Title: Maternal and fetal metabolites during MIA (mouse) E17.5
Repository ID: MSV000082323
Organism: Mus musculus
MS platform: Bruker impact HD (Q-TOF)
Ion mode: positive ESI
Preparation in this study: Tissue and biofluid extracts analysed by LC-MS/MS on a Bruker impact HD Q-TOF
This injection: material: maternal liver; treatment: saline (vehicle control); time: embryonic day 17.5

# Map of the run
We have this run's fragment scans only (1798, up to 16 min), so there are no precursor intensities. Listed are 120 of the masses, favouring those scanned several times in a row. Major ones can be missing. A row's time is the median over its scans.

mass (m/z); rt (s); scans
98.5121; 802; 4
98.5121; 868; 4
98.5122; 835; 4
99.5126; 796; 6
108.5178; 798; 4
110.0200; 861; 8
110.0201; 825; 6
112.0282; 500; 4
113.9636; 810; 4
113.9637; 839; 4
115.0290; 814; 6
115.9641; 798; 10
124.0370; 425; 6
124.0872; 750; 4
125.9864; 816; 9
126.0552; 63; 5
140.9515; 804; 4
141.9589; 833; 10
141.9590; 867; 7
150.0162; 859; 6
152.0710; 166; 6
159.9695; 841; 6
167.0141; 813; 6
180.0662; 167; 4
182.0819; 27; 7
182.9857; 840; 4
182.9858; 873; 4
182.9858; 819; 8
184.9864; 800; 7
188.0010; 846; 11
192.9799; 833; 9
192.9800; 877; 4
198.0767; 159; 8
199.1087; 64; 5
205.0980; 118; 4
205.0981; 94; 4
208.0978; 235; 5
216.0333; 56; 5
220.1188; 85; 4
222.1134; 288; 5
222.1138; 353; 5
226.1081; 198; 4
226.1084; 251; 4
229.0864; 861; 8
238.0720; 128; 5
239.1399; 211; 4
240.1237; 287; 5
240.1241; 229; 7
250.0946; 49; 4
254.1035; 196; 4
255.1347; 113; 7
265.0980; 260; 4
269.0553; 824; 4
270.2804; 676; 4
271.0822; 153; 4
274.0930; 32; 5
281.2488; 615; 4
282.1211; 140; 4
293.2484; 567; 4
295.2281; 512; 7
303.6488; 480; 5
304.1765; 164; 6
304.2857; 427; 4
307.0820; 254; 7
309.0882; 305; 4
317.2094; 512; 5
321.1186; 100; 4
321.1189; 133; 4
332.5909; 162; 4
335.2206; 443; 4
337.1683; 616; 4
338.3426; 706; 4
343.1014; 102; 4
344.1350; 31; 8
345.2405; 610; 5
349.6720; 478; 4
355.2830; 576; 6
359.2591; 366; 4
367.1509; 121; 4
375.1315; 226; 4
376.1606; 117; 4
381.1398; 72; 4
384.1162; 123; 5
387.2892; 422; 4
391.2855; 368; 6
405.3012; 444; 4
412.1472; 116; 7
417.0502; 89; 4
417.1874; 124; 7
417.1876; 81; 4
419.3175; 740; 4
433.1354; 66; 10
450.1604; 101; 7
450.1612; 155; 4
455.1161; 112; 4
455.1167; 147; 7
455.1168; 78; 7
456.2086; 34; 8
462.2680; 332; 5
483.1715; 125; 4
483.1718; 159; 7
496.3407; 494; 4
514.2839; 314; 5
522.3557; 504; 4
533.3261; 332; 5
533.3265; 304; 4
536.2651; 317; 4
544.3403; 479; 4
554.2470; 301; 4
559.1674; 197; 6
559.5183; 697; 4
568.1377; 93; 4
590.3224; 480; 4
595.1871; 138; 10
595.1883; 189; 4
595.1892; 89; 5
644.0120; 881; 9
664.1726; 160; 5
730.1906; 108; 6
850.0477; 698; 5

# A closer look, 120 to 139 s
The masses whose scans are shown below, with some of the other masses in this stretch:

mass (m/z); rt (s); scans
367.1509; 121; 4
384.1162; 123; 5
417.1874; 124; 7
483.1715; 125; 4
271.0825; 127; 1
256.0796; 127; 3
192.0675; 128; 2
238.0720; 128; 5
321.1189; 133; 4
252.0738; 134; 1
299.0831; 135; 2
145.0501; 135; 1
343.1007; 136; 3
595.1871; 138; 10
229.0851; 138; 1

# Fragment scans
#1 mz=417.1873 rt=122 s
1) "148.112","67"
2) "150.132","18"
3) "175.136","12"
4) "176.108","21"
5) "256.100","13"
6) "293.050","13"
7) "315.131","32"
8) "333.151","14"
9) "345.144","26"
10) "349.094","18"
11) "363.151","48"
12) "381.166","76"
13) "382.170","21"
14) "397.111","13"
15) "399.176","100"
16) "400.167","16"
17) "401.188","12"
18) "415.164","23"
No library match. No confident formula. Neutral losses: H2O to 399.176, 2 H2O to 381.166. Small ions: 148.112 C10H14N+.

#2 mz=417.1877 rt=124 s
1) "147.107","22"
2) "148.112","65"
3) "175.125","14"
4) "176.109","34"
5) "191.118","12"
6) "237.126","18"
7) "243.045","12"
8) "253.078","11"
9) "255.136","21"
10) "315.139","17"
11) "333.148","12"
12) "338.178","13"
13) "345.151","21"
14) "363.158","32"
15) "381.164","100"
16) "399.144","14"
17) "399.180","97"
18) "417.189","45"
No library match. No confident formula. Small ions: 148.112 C10H14N+.

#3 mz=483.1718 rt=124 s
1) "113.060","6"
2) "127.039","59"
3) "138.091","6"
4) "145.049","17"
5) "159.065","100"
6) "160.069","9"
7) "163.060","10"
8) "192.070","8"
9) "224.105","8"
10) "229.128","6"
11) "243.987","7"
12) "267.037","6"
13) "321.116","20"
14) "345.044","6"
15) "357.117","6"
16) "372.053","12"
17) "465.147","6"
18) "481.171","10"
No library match. No confident formula. Neutral losses: C12H20O10 to 159.065. Small ions: 113.060 C6H9O2+.

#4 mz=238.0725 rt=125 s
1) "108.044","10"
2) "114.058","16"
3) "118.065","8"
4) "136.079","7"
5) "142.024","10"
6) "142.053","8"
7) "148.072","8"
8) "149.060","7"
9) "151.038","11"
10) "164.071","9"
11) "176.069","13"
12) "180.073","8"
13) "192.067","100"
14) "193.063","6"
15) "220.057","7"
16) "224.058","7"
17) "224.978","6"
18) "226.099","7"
Ion formula C11H12NO5+; adduct and structure open. This scan alone may not settle the call.

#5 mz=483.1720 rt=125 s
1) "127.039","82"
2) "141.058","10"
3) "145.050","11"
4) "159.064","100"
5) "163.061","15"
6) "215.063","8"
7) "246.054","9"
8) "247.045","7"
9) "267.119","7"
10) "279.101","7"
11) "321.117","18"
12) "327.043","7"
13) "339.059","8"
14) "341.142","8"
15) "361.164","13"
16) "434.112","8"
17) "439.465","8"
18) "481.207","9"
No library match. No confident formula. Neutral losses: C6H10O5 to 321.117, C12H20O10 to 159.064.

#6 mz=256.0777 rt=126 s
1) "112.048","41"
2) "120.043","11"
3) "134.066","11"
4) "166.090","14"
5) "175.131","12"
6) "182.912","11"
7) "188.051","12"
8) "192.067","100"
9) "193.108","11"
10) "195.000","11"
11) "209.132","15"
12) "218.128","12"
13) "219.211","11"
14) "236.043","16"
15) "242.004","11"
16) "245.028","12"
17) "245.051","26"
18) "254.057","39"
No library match. No confident formula.

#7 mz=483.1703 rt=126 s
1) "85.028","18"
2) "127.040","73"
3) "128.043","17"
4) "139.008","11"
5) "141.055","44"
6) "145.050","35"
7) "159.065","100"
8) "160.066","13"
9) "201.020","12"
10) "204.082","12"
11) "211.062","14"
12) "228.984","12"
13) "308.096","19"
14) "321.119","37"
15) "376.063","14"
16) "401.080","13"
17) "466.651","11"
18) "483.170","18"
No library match. No confident formula. Neutral losses: C12H20O10 to 159.065. Small ions: 141.055 C7H9O3+, 127.040 C6H7O3+, 85.028 C4H5O2+.

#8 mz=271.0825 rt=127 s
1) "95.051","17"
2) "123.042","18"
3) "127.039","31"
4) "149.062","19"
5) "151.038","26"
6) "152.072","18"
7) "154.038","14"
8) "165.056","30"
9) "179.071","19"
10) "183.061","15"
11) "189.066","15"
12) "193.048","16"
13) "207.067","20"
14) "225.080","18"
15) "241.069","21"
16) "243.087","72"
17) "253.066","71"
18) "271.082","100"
Tentative composition C12H15O7+.

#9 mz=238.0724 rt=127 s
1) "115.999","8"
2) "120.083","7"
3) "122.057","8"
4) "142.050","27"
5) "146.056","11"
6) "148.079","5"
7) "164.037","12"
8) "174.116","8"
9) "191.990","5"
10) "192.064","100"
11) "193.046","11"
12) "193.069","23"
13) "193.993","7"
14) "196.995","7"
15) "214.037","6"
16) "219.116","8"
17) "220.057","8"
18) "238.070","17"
Ion formula C11H12NO5+; adduct and structure open. This scan alone may not settle the call.

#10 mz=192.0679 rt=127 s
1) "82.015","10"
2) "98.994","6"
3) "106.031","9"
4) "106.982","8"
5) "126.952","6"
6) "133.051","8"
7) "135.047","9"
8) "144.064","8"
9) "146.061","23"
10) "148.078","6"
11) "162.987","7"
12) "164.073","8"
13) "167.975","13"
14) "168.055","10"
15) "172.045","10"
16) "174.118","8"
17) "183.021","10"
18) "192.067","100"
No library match. No confident formula. Neutral losses: CO to 164.073, CO2 to 148.078, CH2O2 to 146.061, CH4S to 144.064.

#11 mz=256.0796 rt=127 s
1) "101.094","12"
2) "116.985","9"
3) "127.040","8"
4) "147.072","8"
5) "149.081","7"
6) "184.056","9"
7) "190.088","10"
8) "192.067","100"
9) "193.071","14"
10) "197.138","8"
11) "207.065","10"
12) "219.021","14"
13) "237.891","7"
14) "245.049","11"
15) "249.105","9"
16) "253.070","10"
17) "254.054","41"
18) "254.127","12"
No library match. No confident formula.

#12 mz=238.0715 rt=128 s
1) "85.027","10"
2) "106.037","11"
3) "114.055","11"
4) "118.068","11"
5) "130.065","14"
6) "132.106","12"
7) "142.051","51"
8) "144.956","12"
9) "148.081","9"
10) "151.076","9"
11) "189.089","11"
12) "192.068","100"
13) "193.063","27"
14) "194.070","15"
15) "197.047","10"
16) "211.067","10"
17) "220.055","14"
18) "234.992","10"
Tentative composition C11H12NO5+. Much of the strong signal is not assigned to this ion.

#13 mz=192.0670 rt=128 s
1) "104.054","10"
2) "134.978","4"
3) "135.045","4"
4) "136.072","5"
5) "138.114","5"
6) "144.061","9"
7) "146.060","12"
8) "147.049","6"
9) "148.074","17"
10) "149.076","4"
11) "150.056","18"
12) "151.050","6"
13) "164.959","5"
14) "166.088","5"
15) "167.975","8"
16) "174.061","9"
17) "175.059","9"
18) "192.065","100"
Tentative composition C10H10NO3+. This scan alone may not settle the call.

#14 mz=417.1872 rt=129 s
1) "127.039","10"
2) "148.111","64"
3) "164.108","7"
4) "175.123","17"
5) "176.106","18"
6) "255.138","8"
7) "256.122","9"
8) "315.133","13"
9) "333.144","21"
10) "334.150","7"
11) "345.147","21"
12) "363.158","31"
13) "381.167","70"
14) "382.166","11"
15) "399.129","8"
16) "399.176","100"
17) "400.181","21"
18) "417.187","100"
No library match. No confident formula. Neutral losses: H2O to 399.176, 2 H2O to 381.167. Small ions: 164.108 C10H14NO+, 127.039 C6H7O3+.

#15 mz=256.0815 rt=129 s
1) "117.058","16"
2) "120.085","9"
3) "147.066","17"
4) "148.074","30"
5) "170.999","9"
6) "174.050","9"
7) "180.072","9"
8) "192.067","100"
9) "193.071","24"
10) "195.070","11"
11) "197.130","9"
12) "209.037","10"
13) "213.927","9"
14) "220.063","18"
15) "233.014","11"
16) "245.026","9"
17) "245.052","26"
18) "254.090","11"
Tentative composition C11H14NO6+. This ion alone may not settle the call.

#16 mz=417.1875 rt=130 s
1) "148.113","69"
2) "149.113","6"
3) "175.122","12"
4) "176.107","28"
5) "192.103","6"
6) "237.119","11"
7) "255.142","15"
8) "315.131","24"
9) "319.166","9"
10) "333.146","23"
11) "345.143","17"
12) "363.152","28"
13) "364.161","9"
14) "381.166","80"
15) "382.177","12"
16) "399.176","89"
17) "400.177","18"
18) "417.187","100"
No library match. Candidate ion formulas, none certain: C18H29N2O9+, score 0.81. If right, neutral C18H28N2O9, [M+H]+. If C18H29N2O9+: peaks explained: 399.176 C18H27N2O8+, 381.166 C18H25N2O7+, 364.161 C15H26NO9+, 345.143 C18H21N2O5+, 333.146 C17H21N2O5+, 319.166 C17H23N2O4+, 192.103 C11H14NO2+, 176.107 C11H14NO+, 175.122 C11H15N2+, 148.113 C10H14N+. Neutral losses: H2O to 399.176, 2 H2O to 381.166.

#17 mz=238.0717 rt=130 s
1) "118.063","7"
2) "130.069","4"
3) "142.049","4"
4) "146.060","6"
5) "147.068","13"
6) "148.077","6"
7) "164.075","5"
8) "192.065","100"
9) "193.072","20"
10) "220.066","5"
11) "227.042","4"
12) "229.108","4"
Likely formula C11H11NO5 ([M+H]+, ion C11H12NO5+). This scan alone may not settle the call. (p = 0.75).
Peak formulas, by exact mass:
- 192.065 C10H10NO3+
- 147.068 C9H9NO+•
- 146.060 C9H8NO+

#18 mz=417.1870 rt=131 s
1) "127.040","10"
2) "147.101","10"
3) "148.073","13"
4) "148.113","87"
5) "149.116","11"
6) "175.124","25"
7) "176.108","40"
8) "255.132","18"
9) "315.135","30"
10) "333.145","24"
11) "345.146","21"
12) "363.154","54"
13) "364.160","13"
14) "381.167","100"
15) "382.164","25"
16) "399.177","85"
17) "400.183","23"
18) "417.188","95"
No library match. Candidate ion formulas, none certain: C18H29N2O9+, score 0.64. If right, neutral C18H28N2O9, [M+H]+. If C18H29N2O9+: assigned ions: 399.177 C18H27N2O8+, 381.167 C18H25N2O7+, 363.154 C18H23N2O6+, 345.146 C18H21N2O5+, 333.145 C17H21N2O5+, 315.135 C17H19N2O4+, 176.108 C11H14NO+, 175.124 C11H15N2+, 148.113 C10H14N+, 127.040 C6H7O3+. Neutral losses: H2O to 399.177, 2 H2O to 381.167, 3 H2O to 363.154, C6H10O5 to 255.132.

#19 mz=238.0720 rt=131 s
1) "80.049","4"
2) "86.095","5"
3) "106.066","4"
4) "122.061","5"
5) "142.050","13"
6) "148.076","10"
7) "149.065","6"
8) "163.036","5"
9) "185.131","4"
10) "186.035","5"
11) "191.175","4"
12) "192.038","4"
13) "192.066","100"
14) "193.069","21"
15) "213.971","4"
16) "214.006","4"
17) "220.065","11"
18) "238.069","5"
Likely formula C11H11NO5 ([M+H]+, ion C11H12NO5+). (p = 0.80).
Peak formulas, by exact mass:
- 238.069 C11H12NO5+ (precursor)
- 192.066 C10H10NO3+
- 148.076 C9H10NO+
- 142.050 C6H8NO3+
- 122.061 C7H8NO+
- 106.066 C7H8N+
- 80.049 C5H6N+

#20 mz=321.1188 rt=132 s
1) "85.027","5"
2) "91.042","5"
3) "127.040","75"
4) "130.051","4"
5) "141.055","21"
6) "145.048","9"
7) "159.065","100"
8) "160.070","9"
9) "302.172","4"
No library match. No confident formula. Neutral losses: C6H10O5 to 159.065, C6H12O6 to 141.055. Small ions: 141.055 C7H9O3+.

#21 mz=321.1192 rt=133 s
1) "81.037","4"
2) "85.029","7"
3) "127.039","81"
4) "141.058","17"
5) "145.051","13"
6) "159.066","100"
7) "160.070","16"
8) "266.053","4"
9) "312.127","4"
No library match. No confident formula. Neutral losses: C6H10O5 to 159.066. Small ions: 85.029 C4H5O2+.

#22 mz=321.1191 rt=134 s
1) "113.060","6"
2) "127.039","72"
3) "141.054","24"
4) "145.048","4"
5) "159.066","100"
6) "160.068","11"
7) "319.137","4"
Likely formula C13H20O9 ([M+H]+, ion C13H21O9+). (p = 0.93).
Ranked candidates for C13H20O9 [M+H]+:
- COC1=CC(=O)OC(C)C1OC1OC(CO)C(O)C(O)C1O (in silico) 0.16
- other 0.84
Peak formulas, by exact mass:
- 159.066 C7H11O4+
- 141.054 C7H9O3+
- 127.039 C6H7O3+
- 113.060 C6H9O2+

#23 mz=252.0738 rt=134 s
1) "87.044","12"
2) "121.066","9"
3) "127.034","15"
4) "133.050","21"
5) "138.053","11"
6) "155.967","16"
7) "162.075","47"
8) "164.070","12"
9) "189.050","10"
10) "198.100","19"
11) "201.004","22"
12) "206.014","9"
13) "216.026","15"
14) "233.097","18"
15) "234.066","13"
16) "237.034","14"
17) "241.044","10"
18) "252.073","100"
Tentative composition C9H10N5O4+. May be an in-source fragment.

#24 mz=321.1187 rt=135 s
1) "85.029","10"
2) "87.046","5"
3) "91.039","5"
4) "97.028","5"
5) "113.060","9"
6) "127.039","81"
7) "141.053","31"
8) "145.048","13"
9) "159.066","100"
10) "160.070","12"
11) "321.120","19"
Likely formula C13H20O9 ([M+H]+, ion C13H21O9+). (p = 0.92).
Ranked candidates for C13H20O9 [M+H]+:
- COC1=CC(=O)OC(C)C1OC1OC(CO)C(O)C(O)C1O (in silico) 0.16
- other 0.84
Peak formulas, by exact mass:
- 321.120 C13H21O9+ (precursor)
- 159.066 C7H11O4+
- 127.039 C6H7O3+
- 113.060 C6H9O2+
- 97.028 C5H5O2+
- 91.039 C3H7O3+
- 85.029 C4H5O2+

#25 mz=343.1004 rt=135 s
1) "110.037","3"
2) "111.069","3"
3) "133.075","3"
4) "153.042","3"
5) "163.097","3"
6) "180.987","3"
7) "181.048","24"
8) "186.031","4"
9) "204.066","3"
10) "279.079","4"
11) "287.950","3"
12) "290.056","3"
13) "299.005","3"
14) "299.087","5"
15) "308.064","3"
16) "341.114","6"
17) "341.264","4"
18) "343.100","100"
Elutes with scan 22, and the two masses fit one molecule, C13H20O9, as [M+H]+ there and [M+Na]+ here. The ion is then C13H20NaO9+.

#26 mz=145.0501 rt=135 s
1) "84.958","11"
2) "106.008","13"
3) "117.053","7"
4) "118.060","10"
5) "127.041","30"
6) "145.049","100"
Tentative composition C6H9O4+. May be an in-source fragment.

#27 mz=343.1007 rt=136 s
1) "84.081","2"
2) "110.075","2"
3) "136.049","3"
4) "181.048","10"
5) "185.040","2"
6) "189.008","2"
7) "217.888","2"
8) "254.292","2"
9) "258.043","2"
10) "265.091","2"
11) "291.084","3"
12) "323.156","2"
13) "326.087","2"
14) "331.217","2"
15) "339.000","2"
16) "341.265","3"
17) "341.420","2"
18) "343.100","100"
Comes out with scan 22, and together they fit one molecule, C13H20O9, as [M+H]+ there and [M+Na]+ here. Without that clue: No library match. No confident formula. Neutral losses: C6H10O5 to 181.048. Small ions: 84.081 C5H10N+. Often a marker: 84.081 (lysine or pipecolate immonium); isomers are possible.

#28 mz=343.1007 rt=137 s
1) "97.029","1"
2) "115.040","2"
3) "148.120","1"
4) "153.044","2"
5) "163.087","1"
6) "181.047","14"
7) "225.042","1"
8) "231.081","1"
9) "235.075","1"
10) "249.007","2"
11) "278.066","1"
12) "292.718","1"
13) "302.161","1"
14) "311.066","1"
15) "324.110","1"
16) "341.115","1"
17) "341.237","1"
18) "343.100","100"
Comes out with scan 22, and the two masses fit one molecule, C13H20O9, as [M+H]+ there and [M+Na]+ here. So this ion is probably C13H20NaO9+.
Peak formulas, by exact mass:
- 343.100 C13H20NaO9+ (precursor)
- 181.047 C7H10NaO4+
- 115.040 C5H7O3+
- 97.029 C5H5O2+

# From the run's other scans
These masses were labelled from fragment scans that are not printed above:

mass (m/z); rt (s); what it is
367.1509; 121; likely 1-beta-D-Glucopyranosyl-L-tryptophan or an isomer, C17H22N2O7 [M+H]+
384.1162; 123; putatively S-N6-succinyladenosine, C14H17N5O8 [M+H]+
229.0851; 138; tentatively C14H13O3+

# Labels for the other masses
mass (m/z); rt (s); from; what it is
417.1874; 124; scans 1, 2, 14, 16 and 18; unknown
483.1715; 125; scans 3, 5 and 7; unknown
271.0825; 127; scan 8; tentatively C12H15O7+
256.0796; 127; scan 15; tentatively C11H14NO6+
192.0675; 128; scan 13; tentatively C10H10NO3+
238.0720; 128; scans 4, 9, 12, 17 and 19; probably C11H11NO5 [M+H]+
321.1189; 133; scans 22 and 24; probably C13H20O9 [M+H]+
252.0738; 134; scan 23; tentatively C9H10N5O4+
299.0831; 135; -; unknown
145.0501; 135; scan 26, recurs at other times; tentatively C6H9O4+ (perhaps background, or a peak's tail)
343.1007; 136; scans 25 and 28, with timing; probably [M+Na]+ of the molecule that gives 321.1189 (C13H20O9)
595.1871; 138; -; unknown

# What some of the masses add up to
- At 133 s, 2 masses probably come from one molecule, C13H20O9: 321.1189 [M+H]+ and 343.1007 [M+Na]+.